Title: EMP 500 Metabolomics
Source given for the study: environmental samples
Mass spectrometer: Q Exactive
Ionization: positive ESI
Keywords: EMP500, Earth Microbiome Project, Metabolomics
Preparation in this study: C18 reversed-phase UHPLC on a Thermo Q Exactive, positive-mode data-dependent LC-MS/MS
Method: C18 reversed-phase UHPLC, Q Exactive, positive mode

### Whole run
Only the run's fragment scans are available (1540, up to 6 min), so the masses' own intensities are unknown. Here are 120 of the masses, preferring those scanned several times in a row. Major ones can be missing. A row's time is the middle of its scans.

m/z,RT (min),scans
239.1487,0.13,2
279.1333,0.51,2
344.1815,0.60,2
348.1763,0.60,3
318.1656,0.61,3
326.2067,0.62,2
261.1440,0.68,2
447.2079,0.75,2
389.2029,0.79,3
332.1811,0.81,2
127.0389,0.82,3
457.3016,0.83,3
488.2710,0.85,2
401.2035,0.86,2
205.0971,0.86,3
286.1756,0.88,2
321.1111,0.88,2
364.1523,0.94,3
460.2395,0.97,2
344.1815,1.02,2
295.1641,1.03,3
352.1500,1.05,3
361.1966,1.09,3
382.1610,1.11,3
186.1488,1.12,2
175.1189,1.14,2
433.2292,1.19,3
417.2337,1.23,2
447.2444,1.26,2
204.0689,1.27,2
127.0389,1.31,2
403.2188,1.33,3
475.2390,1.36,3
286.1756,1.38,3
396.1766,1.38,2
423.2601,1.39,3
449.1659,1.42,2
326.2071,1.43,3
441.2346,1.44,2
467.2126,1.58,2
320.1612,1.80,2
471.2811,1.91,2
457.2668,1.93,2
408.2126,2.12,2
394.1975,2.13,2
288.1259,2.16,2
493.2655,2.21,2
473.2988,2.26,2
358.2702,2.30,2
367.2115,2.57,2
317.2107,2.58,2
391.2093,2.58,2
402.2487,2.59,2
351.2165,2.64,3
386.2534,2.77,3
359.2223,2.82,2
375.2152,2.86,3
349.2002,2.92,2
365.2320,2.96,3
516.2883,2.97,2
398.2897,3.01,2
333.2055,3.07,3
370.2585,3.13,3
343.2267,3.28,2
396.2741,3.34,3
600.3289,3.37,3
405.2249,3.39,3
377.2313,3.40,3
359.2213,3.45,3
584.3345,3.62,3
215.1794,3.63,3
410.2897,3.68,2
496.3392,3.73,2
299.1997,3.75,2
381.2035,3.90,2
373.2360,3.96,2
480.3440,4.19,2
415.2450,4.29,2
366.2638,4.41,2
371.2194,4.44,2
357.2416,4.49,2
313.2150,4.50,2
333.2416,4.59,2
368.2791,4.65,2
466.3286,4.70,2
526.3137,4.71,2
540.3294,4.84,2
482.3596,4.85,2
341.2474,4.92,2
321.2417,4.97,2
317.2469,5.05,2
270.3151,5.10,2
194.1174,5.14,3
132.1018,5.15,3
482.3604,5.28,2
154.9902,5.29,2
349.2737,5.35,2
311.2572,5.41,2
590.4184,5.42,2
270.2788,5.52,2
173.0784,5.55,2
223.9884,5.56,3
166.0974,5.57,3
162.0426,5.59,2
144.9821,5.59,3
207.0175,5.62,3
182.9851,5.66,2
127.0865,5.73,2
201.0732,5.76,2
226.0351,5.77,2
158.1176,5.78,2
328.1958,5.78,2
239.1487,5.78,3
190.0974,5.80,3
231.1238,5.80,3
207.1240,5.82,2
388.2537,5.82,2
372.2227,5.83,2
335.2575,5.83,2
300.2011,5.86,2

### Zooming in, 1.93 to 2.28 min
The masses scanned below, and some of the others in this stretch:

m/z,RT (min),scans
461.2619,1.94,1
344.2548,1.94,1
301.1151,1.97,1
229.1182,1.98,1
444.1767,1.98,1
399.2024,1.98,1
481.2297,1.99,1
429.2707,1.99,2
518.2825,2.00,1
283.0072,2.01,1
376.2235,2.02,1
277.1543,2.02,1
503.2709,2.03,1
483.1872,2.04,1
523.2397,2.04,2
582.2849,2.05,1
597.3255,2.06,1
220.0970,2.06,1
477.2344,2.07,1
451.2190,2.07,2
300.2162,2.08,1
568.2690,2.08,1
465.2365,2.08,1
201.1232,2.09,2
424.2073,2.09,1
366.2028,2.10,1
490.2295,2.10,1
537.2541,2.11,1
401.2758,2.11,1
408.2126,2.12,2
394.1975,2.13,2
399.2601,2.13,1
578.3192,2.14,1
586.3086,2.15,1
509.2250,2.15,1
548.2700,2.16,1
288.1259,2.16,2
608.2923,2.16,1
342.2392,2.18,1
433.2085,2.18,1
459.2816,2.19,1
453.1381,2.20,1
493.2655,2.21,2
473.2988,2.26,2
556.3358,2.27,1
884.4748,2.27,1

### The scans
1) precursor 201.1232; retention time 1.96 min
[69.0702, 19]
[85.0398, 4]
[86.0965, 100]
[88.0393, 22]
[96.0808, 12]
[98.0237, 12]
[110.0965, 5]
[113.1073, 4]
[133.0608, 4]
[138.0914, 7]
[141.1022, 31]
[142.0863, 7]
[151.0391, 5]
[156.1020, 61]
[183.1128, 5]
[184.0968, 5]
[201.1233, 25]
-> Tentative composition C9H17N2O3+. Confidence 0.89.
Peak assignments: 69.0702 C5H9+ (C4H8N2O3 lost); 85.0398 C3H5N2O+ (C6H12O2 lost); 86.0965 C5H12N+ (C4H5NO3 lost); 88.0393 C3H6NO2+ (C6H11NO lost); 96.0808 C6H10N+ (C3H7NO3 lost); 98.0237 C4H4NO2+ (C5H13NO lost); 110.0965 C7H12N+ (C2H5NO3 lost); 138.0914 C8H12NO+ (CH5NO2 lost); 141.1022 C7H13N2O+ (C2H4O2 lost); 142.0863 C7H12NO2+ (C2H5NO lost); 156.1020 C8H14NO2+ (CH3NO lost); 183.1128 C9H15N2O2+ (H2O lost); 184.0968 C9H14NO3+ (NH3 lost); 201.1233 precursor

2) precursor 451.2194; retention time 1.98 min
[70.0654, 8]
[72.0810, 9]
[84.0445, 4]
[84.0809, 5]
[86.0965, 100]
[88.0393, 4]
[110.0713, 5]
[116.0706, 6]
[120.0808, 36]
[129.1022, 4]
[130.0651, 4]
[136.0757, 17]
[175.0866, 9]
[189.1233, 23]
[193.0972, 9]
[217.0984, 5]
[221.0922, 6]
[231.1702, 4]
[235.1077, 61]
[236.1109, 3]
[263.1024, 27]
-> C21H31N4O7+; most likely C21H30N4O7 as [M+H]+. No structure assigned. Confidence 0.95. Likely class: Polypeptides.
Peak assignments: 70.0654 C4H8N+; 72.0810 C4H10N+; 84.0809 C5H10N+; 86.0965 C5H12N+; 110.0713 C5H8N3+; 116.0706 C5H10NO2+; 120.0808 C8H10N+; 129.1022 C6H13N2O+; 136.0757 C8H10NO+; 175.0866 C10H11N2O+; 189.1233 C8H17N2O3+; 193.0972 C10H13N2O2+; 221.0922 C11H13N2O3+; 235.1077 C12H15N2O3+; 263.1024 C13H15N2O4+ (C8H16N2O3 lost)
Chance of each structure for C21H30N4O7 [M+H]+: CC(C)CC(NC(=O)C(Cc1ccccc1)NC(=O)C(N)CC(=O)O)C(=O)NCC(=O)O (in silico) 0.08; CCC(C)C(NC(=O)C(Cc1ccccc1)NC(=O)C(N)CC(=O)O)C(=O)NCC(=O)O (in silico) 0.04; something else 0.88

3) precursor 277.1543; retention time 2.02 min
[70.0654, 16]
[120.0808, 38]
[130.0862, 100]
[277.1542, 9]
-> C15H21N2O3+; most likely C15H20N2O3 as [M+H]+. No structure assigned. Confidence 0.99. Likely class: Carboxylic acids and derivatives.
Peak assignments: 70.0654 C4H8N+; 120.0808 C8H10N+ (C7H11NO3 lost); 130.0862 C6H12NO2+ (C9H9NO lost); 277.1542 precursor
Chance of each structure for C15H20N2O3 [M+H]+: COC(=O)C1CCCN1C(=O)C(N)Cc1ccccc1 (in silico) 0.14; something else 0.86

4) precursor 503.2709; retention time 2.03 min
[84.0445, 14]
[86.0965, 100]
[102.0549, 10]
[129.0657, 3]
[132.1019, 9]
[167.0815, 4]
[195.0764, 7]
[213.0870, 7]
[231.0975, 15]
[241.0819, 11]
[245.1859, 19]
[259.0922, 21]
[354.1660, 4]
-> C22H39N4O9+; most likely C22H38N4O9 as [M+H]+. No structure assigned. Confidence 0.99. Likely class: Polypeptides.
Peak assignments: 84.0445 C4H6NO+; 86.0965 C5H12N+; 102.0549 C4H8NO2+; 132.1019 C6H14NO2+; 195.0764 C9H11N2O3+; 213.0870 C9H13N2O4+; 231.0975 C9H15N2O5+; 241.0819 C10H13N2O5+; 245.1859 C12H25N2O3+; 259.0922 C10H15N2O6+; 354.1660 C16H24N3O6+ (C6H15NO3 lost)

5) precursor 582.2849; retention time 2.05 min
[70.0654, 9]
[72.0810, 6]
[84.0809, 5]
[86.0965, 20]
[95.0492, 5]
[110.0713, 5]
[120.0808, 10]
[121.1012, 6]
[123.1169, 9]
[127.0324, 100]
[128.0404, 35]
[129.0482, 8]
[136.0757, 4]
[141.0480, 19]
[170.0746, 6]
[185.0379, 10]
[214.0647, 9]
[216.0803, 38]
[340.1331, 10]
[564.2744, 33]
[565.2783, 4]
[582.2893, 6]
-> Neutral losses: H2O to 564.2744. Low-mass fragments fit 123.1169 C9H15+, 121.1012 C9H13+, 120.0808 C8H10N+, 95.0492 C6H7O+, 86.0965 C5H12N+, 72.0810 C4H10N+, 70.0654 C4H8N+. Commonly read as 86.0965 (leucine or isoleucine immonium), though other structures fit. Tentative formulas, best first: C28H44N3O8S+, score 0.13. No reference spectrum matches.

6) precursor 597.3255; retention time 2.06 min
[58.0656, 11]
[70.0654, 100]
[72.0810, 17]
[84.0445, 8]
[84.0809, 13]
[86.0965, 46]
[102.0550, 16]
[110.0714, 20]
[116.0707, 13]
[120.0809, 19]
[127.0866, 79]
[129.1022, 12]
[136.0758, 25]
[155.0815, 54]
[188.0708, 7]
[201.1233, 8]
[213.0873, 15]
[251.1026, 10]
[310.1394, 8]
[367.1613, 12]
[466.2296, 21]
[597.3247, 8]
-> Low-mass fragments fit 155.0815 C7H11N2O2+, 136.0758 C8H10NO+, 129.1022 C6H13N2O+, 127.0866 C6H11N2O+, 120.0809 C8H10N+, 116.0707 C5H10NO2+, 102.0550 C4H8NO2+, 86.0965 C5H12N+, 84.0809 C5H10N+, 84.0445 C4H6NO+, 72.0810 C4H10N+, 70.0654 C4H8N+, 58.0656 C3H8N+. Commonly read as 136.0758 (tyrosine immonium), 120.0809 (phenylalanine immonium), 86.0965 (leucine or isoleucine immonium), though other structures fit. Formula: undetermined. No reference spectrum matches.

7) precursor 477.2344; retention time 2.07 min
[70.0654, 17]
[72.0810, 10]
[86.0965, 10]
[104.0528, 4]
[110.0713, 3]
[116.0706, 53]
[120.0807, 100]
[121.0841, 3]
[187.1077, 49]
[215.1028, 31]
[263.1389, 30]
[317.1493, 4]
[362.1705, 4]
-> C23H33N4O7+; most likely C23H32N4O7 as [M+H]+. No structure assigned. Confidence 0.80.
Peak assignments: 70.0654 C4H8N+; 72.0810 C4H10N+; 86.0965 C5H12N+; 116.0706 C5H10NO2+; 120.0807 C8H10N+; 187.1077 C8H15N2O3+; 215.1028 C9H15N2O4+; 263.1389 C14H19N2O3+
Chance of each structure for C23H32N4O7 [M+H]+: CC(C)C(NC(=O)C(N)CC(=O)O)C(=O)NC(Cc1ccccc1)C(=O)N1CCCC1C(=O)O (in silico) 0.11; CC(C)C(N)C(=O)NC(CC(=O)O)C(=O)NC(Cc1ccccc1)C(=O)N1CCCC1C(=O)O (in silico) 0.03; something else 0.86

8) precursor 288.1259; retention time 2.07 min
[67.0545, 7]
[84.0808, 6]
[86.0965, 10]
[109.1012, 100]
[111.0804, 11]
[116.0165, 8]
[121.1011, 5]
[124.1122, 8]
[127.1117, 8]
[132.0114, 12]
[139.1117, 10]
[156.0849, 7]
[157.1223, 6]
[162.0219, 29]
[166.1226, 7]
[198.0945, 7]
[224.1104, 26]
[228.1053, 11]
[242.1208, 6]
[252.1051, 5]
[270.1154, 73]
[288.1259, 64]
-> Composition C13H22NO4S+; not identified further. Confidence 0.99.
Peak assignments: 67.0545 C5H7+; 84.0808 C5H10N+; 86.0965 C5H12N+; 109.1012 C8H13+ (C5H9NO4S lost); 111.0804 C7H11O+ (C6H11NO3S lost); 116.0165 C4H6NOS+ (C9H16O3 lost); 121.1011 C9H13+ (C4H9NO4S lost); 124.1122 C8H14N+ (C5H8O4S lost); 127.1117 C8H15O+ (C5H7NO3S lost); 132.0114 C4H6NO2S+ (C9H16O2 lost); 139.1117 C9H15O+ (C4H7NO3S lost); 156.0849 C8H14NS+ (C5H8O4 lost); 157.1223 C9H17O2+ (C4H5NO2S lost); 162.0219 C5H8NO3S+ (C8H14O lost); 166.1226 C10H16NO+ (C3H6O3S lost); 198.0945 C10H16NOS+ (C3H6O3 lost); 224.1104 C12H18NOS+ (CH2O2 + H2O lost); 228.1053 C11H18NO2S+ (C2H4O2 lost); 242.1208 C12H20NO2S+ (CH2O2 lost); 252.1051 C13H18NO2S+ (2 H2O lost); 270.1154 C13H20NO3S+ (H2O lost); 288.1259 precursor

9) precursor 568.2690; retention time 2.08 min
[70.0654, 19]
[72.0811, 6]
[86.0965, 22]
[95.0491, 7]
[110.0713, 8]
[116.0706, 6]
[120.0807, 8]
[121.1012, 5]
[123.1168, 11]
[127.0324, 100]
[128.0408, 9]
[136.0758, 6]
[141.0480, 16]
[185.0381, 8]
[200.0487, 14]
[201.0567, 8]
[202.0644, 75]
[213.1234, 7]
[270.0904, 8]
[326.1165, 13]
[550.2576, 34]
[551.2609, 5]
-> Neutral losses: H2O to 550.2576. Low-mass fragments fit 136.0758 C8H10NO+, 123.1168 C9H15+, 121.1012 C9H13+, 120.0807 C8H10N+, 116.0706 C5H10NO2+, 86.0965 C5H12N+, 72.0811 C4H10N+, 70.0654 C4H8N+. Commonly read as 86.0965 (leucine or isoleucine immonium), 70.0654 (proline immonium), though other structures fit. Tentative formulas, best first: C27H42N3O8S+, score 0.16. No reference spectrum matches.

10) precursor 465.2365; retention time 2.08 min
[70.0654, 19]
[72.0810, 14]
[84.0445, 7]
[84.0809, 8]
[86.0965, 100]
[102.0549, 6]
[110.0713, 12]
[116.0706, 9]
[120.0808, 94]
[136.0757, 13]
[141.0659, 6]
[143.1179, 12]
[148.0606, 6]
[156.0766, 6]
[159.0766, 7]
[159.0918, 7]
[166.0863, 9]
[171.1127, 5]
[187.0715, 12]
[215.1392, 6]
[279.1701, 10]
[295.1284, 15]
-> C22H33N4O7+; most likely C22H32N4O7 as [M+H]+. No structure assigned. Confidence 0.97. Likely class: Polypeptides.
Peak assignments: 70.0654 C4H8N+; 72.0810 C4H10N+; 84.0445 C4H6NO+; 84.0809 C5H10N+; 86.0965 C5H12N+; 102.0549 C4H8NO2+; 110.0713 C5H8N3+; 116.0706 C5H10NO2+; 120.0808 C8H10N+; 136.0757 C8H10NO+; 141.0659 C6H9N2O2+; 143.1179 C7H15N2O+; 148.0606 C5H10NO4+; 156.0766 C6H10N3O2+; 159.0766 C6H11N2O3+; 159.0918 C10H11N2+; 166.0863 C9H12NO2+; 171.1127 C8H15N2O2+; 187.0715 C7H11N2O4+; 215.1392 C10H19N2O3+; 279.1701 C15H23N2O3+ (C7H10N2O4 lost); 295.1284 C14H19N2O5+ (C8H14N2O2 lost)

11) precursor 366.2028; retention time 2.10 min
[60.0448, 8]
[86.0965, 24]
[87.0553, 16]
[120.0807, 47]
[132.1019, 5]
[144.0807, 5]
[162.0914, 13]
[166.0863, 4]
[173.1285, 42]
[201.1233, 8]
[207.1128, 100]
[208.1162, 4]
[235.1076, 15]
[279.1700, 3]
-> Level 4: C18H27N3O5 | [M+H]+.
Peak assignments: 60.0448 C2H6NO+; 86.0965 C5H12N+; 87.0553 C3H7N2O+; 120.0807 C8H10N+; 132.1019 C6H14NO2+; 144.0807 C10H10N+; 162.0914 C10H12NO+; 173.1285 C8H17N2O2+ (C10H11NO3 lost); 201.1233 C9H17N2O3+ (C9H11NO2 lost); 207.1128 C11H15N2O2+ (C7H13NO3 lost); 235.1076 C12H15N2O3+ (C6H13NO2 lost)

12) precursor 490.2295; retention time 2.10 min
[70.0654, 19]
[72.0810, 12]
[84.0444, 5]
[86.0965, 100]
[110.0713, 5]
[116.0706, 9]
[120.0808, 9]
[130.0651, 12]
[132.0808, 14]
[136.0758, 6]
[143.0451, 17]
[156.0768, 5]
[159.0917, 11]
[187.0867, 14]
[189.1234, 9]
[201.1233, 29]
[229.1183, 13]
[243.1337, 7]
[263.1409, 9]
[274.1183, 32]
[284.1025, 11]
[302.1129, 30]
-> C23H32N5O7+; most likely C23H31N5O7 as [M+H]+. No structure assigned. Confidence 0.78.
Peak assignments: 70.0654 C4H8N+; 72.0810 C4H10N+; 84.0444 C4H6NO+; 86.0965 C5H12N+; 110.0713 C5H8N3+; 116.0706 C5H10NO2+; 120.0808 C8H10N+; 130.0651 C9H8N+; 132.0808 C9H10N+; 136.0758 C8H10NO+; 143.0451 C5H7N2O3+; 156.0768 C6H10N3O2+; 159.0917 C10H11N2+; 187.0867 C11H11N2O+; 189.1234 C8H17N2O3+; 201.1233 C9H17N2O3+; 229.1183 C10H17N2O4+; 243.1337 C11H19N2O4+; 274.1183 C14H16N3O3+; 284.1025 C15H14N3O3+; 302.1129 C15H16N3O4+ (C8H16N2O3 lost)

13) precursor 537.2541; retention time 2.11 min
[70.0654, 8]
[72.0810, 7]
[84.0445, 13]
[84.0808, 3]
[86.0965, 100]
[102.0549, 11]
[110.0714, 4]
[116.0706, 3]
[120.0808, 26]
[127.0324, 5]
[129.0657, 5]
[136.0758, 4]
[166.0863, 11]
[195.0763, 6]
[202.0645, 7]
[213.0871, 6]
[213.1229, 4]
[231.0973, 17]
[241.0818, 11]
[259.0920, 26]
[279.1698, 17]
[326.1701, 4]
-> C25H37N4O9+; most likely C25H36N4O9 as [M+H]+. No structure assigned. Confidence 0.96. Likely class: Polypeptides.
Peak assignments: 70.0654 C4H8N+; 72.0810 C4H10N+; 84.0445 C4H6NO+; 86.0965 C5H12N+; 102.0549 C4H8NO2+; 110.0714 C5H8N3+; 120.0808 C8H10N+; 129.0657 C5H9N2O2+; 136.0758 C8H10NO+; 166.0863 C9H12NO2+; 195.0763 C9H11N2O3+; 202.0645 C15H8N+; 213.0871 C9H13N2O4+; 231.0973 C9H15N2O5+; 241.0818 C10H13N2O5+; 259.0920 C10H15N2O6+; 279.1698 C15H23N2O3+
Chance of each structure for C25H36N4O9 [M+H]+: CCC(C)C(N)C(=O)NC(CCC(=O)O)C(=O)NC(CCC(=O)O)C(=O)NC(Cc1ccccc1)C(=O)O 0.06; CC(C)CC(NC(=O)C(CCC(=O)O)NC(=O)C(N)CCC(=O)O)C(=O)NC(Cc1ccccc1)C(=O)O (in silico) 0.05; CC(C)CC(N)C(=O)NC(CCC(=O)O)C(=O)NC(CCC(=O)O)C(=O)NC(Cc1ccccc1)C(=O)O (in silico) 0.03; something else 0.86

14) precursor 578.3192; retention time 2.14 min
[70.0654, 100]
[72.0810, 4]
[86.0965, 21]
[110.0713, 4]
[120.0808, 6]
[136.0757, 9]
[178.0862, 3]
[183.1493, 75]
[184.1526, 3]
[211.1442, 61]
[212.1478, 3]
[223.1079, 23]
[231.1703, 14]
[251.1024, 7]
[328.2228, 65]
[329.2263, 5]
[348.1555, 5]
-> C28H44N5O8+; most likely C28H43N5O8 as [M+H]+. No structure assigned. Confidence 1.00.
Peak assignments: 70.0654 C4H8N+; 72.0810 C4H10N+; 86.0965 C5H12N+; 120.0808 C8H10N+; 136.0757 C8H10NO+; 183.1493 C10H19N2O+; 211.1442 C11H19N2O2+; 223.1079 C11H15N2O3+; 231.1703 C11H23N2O3+; 251.1024 C12H15N2O4+; 328.2228 C16H30N3O4+; 348.1555 C17H22N3O5+

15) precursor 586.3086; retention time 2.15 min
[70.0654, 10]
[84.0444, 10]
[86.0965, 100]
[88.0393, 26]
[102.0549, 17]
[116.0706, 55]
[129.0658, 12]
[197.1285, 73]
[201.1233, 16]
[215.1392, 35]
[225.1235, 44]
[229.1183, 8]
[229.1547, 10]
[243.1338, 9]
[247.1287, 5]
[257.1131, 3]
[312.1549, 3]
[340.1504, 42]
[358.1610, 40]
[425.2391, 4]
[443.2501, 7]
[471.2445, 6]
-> Low-mass fragments fit 129.0658 C5H9N2O2+, 116.0706 C5H10NO2+, 102.0549 C4H8NO2+, 88.0393 C3H6NO2+, 86.0965 C5H12N+, 84.0444 C4H6NO+, 70.0654 C4H8N+. Commonly read as 86.0965 (leucine or isoleucine immonium), though other structures fit. Tentative formulas, best first: C26H44N5O10+, score 0.08. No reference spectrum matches.

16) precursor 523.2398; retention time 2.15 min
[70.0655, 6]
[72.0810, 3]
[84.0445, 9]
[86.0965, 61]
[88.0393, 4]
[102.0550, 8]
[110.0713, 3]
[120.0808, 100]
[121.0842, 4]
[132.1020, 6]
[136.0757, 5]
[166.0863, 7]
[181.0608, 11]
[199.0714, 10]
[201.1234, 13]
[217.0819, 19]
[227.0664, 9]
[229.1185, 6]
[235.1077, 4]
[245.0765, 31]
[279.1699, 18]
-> Composition C24H35N4O9+; not identified further. Confidence 0.99.
Peak assignments: 70.0655 C4H8N+; 84.0445 C4H6NO+; 86.0965 C5H12N+; 102.0550 C4H8NO2+; 120.0808 C8H10N+; 132.1020 C6H14NO2+; 136.0757 C8H10NO+; 166.0863 C9H12NO2+; 181.0608 C8H9N2O3+; 199.0714 C8H11N2O4+; 201.1234 C9H17N2O3+; 217.0819 C8H13N2O5+; 227.0664 C9H11N2O5+; 229.1185 C10H17N2O4+; 235.1077 C12H15N2O3+; 245.0765 C9H13N2O6+; 279.1699 C15H23N2O3+

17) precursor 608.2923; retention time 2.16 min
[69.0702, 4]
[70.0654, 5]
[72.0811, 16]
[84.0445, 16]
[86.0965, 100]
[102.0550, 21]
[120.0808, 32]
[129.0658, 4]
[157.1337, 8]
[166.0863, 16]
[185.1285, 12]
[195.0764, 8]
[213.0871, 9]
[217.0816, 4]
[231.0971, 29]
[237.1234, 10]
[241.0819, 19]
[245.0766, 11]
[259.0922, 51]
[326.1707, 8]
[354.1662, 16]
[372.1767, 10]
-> C28H42N5O10+; most likely C28H41N5O10 as [M+H]+. No structure assigned. Confidence 0.78.
Peak assignments: 70.0654 C4H8N+; 72.0811 C4H10N+; 84.0445 C4H6NO+; 86.0965 C5H12N+; 102.0550 C4H8NO2+; 120.0808 C8H10N+; 157.1337 C8H17N2O+; 166.0863 C9H12NO2+; 185.1285 C9H17N2O2+; 195.0764 C9H11N2O3+; 213.0871 C9H13N2O4+; 217.0816 C8H13N2O5+; 231.0971 C9H15N2O5+; 237.1234 C12H17N2O3+; 241.0819 C10H13N2O5+; 245.0766 C9H13N2O6+; 259.0922 C10H15N2O6+; 326.1707 C15H24N3O5+; 354.1662 C16H24N3O6+; 372.1767 C16H26N3O7+
Chance of each structure for C28H41N5O10 [M+H]+: CC(C)CC(N)C(=O)NC(C)C(=O)NC(CCC(=O)O)C(=O)NC(CCC(=O)O)C(=O)NC(Cc1ccccc1)C(=O)O (in silico) 0.09; CCC(C)C(NC(=O)C(CCC(=O)O)NC(=O)CCC(N)C(=O)O)C(=O)NC(Cc1ccccc1)C(=O)NC(C)C(=O)O (in silico) 0.04; something else 0.87

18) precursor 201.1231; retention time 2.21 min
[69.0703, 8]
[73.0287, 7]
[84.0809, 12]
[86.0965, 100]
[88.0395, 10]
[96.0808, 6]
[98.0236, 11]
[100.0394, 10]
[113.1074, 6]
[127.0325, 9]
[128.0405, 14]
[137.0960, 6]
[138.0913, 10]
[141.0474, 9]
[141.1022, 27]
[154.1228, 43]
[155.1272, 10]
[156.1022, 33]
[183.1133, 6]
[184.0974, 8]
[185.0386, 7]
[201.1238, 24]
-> Composition C9H17N2O3+; not identified further. Possibly formed in the source. Confidence 0.98.
Peak assignments: 69.0703 C5H9+ (C4H8N2O3 lost); 73.0287 C3H5O2+ (C6H12N2O lost); 84.0809 C5H10N+ (C4H7NO3 lost); 86.0965 C5H12N+ (C4H5NO3 lost); 88.0395 C3H6NO2+ (C6H11NO lost); 96.0808 C6H10N+ (C3H7NO3 lost); 98.0236 C4H4NO2+ (C5H13NO lost); 100.0394 C4H6NO2+ (C5H11NO lost); 113.1074 C6H13N2+ (C3H4O3 lost); 138.0913 C8H12NO+ (CH5NO2 lost); 141.1022 C7H13N2O+ (C2H4O2 lost); 156.1022 C8H14NO2+ (CH3NO lost); 183.1133 C9H15N2O2+ (H2O lost); 184.0974 C9H14NO3+ (NH3 lost); 201.1238 precursor

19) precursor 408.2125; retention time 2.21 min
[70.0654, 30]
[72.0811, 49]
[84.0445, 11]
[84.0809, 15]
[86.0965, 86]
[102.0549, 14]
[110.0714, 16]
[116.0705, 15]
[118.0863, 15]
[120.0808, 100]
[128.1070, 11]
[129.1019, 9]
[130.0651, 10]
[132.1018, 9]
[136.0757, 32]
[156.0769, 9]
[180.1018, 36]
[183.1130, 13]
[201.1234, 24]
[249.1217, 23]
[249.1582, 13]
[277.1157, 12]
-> C20H30N3O6+; most likely C20H29N3O6 as [M+H]+. No structure assigned. Confidence 0.97. Likely class: Polypeptides.
Peak assignments: 70.0654 C4H8N+; 72.0811 C4H10N+; 84.0445 C4H6NO+; 84.0809 C5H10N+; 86.0965 C5H12N+; 102.0549 C4H8NO2+; 110.0714 C5H8N3+; 116.0705 C5H10NO2+; 118.0863 C5H12NO2+; 120.0808 C8H10N+; 128.1070 C7H14NO+; 129.1019 C6H13N2O+; 130.0651 C9H8N+; 132.1018 C6H14NO2+; 136.0757 C8H10NO+; 156.0769 C6H10N3O2+; 180.1018 C10H14NO2+; 183.1130 C9H15N2O2+; 201.1234 C9H17N2O3+

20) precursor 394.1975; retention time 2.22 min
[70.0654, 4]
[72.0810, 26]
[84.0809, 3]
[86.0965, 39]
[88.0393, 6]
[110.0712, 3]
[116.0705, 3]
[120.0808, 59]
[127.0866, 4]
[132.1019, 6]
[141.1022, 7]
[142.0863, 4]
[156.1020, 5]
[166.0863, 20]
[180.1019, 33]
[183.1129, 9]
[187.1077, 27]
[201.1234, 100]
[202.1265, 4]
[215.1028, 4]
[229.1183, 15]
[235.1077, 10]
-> C19H28N3O6+; most likely C19H27N3O6 as [M+H]+. No structure assigned. Confidence 0.95. Likely class: Polypeptides.
Peak assignments: 70.0654 C4H8N+; 72.0810 C4H10N+; 86.0965 C5H12N+; 88.0393 C3H6NO2+; 120.0808 C8H10N+; 132.1019 C6H14NO2+; 141.1022 C7H13N2O+; 142.0863 C7H12NO2+; 156.1020 C8H14NO2+; 166.0863 C9H12NO2+; 180.1019 C10H14NO2+; 183.1129 C9H15N2O2+; 187.1077 C8H15N2O3+; 201.1234 C9H17N2O3+ (C10H11NO3 lost); 229.1183 C10H17N2O4+ (C9H11NO2 lost); 235.1077 C12H15N2O3+ (C7H13NO3 lost)
Chance of each structure for C19H27N3O6 [M+H]+: Asp-Ile-Phe, CCC(C)C(NC(=O)C(N)CC(=O)O)C(=O)NC(Cc1ccccc1)C(=O)O 0.52; Asp-Leu-Phe, CC(C)CC(NC(=O)C(N)CC(=O)O)C(=O)NC(Cc1ccccc1)C(=O)O 0.07; something else 0.41

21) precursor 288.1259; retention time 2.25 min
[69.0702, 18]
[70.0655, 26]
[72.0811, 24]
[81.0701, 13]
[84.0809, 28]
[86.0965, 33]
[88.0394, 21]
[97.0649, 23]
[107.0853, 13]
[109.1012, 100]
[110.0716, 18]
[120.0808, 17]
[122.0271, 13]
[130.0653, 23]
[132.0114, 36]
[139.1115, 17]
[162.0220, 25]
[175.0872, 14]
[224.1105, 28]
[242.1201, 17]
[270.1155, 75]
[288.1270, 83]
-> Composition C13H22NO4S+; not identified further. Confidence 0.99.
Peak assignments: 69.0702 C5H9+; 70.0655 C4H8N+; 72.0811 C4H10N+; 81.0701 C6H9+; 84.0809 C5H10N+; 86.0965 C5H12N+; 88.0394 C3H6NO2+; 97.0649 C6H9O+ (C7H13NO3S lost); 107.0853 C8H11+ (C5H11NO4S lost); 109.1012 C8H13+ (C5H9NO4S lost); 120.0808 C8H10N+ (C5H12O4S lost); 122.0271 C3H8NO2S+ (C10H14O2 lost); 130.0653 C9H8N+; 132.0114 C4H6NO2S+ (C9H16O2 lost); 139.1115 C9H15O+ (C4H7NO3S lost); 162.0220 C5H8NO3S+ (C8H14O lost); 224.1105 C12H18NOS+ (CH2O2 + H2O lost); 242.1201 C12H20NO2S+ (CH2O2 lost); 270.1155 C13H20NO3S+ (H2O lost); 288.1270 precursor

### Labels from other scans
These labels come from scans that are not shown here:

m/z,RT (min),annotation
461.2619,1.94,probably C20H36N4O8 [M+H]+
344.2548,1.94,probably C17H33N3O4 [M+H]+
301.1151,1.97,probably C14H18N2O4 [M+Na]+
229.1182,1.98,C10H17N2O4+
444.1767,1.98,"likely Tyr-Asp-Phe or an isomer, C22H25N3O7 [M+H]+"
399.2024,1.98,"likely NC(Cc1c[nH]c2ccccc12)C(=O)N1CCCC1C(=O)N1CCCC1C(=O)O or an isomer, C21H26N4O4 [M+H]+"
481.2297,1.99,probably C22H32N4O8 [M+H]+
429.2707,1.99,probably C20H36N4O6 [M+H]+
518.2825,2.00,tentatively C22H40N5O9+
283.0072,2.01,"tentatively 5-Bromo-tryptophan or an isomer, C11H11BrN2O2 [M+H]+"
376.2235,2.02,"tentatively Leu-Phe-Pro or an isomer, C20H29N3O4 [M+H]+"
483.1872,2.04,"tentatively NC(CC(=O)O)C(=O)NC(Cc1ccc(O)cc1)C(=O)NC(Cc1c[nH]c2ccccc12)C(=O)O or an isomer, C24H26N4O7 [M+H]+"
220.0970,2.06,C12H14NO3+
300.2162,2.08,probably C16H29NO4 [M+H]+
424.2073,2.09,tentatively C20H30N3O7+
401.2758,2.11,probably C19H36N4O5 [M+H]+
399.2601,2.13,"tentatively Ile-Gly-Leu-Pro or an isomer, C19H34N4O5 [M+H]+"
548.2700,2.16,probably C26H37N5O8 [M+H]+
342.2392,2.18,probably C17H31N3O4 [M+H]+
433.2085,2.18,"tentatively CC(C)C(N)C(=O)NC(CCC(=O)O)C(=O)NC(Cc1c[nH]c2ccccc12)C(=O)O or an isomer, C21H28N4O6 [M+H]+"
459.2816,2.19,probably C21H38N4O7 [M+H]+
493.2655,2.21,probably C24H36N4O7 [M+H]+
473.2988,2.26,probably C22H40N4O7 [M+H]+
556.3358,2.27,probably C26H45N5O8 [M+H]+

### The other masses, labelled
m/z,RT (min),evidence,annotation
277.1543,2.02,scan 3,probably C15H20N2O3 [M+H]+
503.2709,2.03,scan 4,probably C22H38N4O9 [M+H]+
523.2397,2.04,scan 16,C24H35N4O9+
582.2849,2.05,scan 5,unassigned
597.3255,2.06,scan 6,unassigned
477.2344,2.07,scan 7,probably C23H32N4O7 [M+H]+
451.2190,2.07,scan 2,probably C21H30N4O7 [M+H]+
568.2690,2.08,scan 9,unassigned
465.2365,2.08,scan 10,probably C22H32N4O7 [M+H]+
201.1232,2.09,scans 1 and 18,tentatively C9H17N2O3+
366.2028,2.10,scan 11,probably C18H27N3O5 [M+H]+
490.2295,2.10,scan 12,probably C23H31N5O7 [M+H]+
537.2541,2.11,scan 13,probably C25H36N4O9 [M+H]+
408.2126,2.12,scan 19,probably C20H29N3O6 [M+H]+
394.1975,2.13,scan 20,probably C19H27N3O6 [M+H]+
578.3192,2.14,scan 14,probably C28H43N5O8 [M+H]+
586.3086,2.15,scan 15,unassigned
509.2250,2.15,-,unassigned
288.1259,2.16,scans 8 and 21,C13H22NO4S+
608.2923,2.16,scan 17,probably C28H41N5O10 [M+H]+
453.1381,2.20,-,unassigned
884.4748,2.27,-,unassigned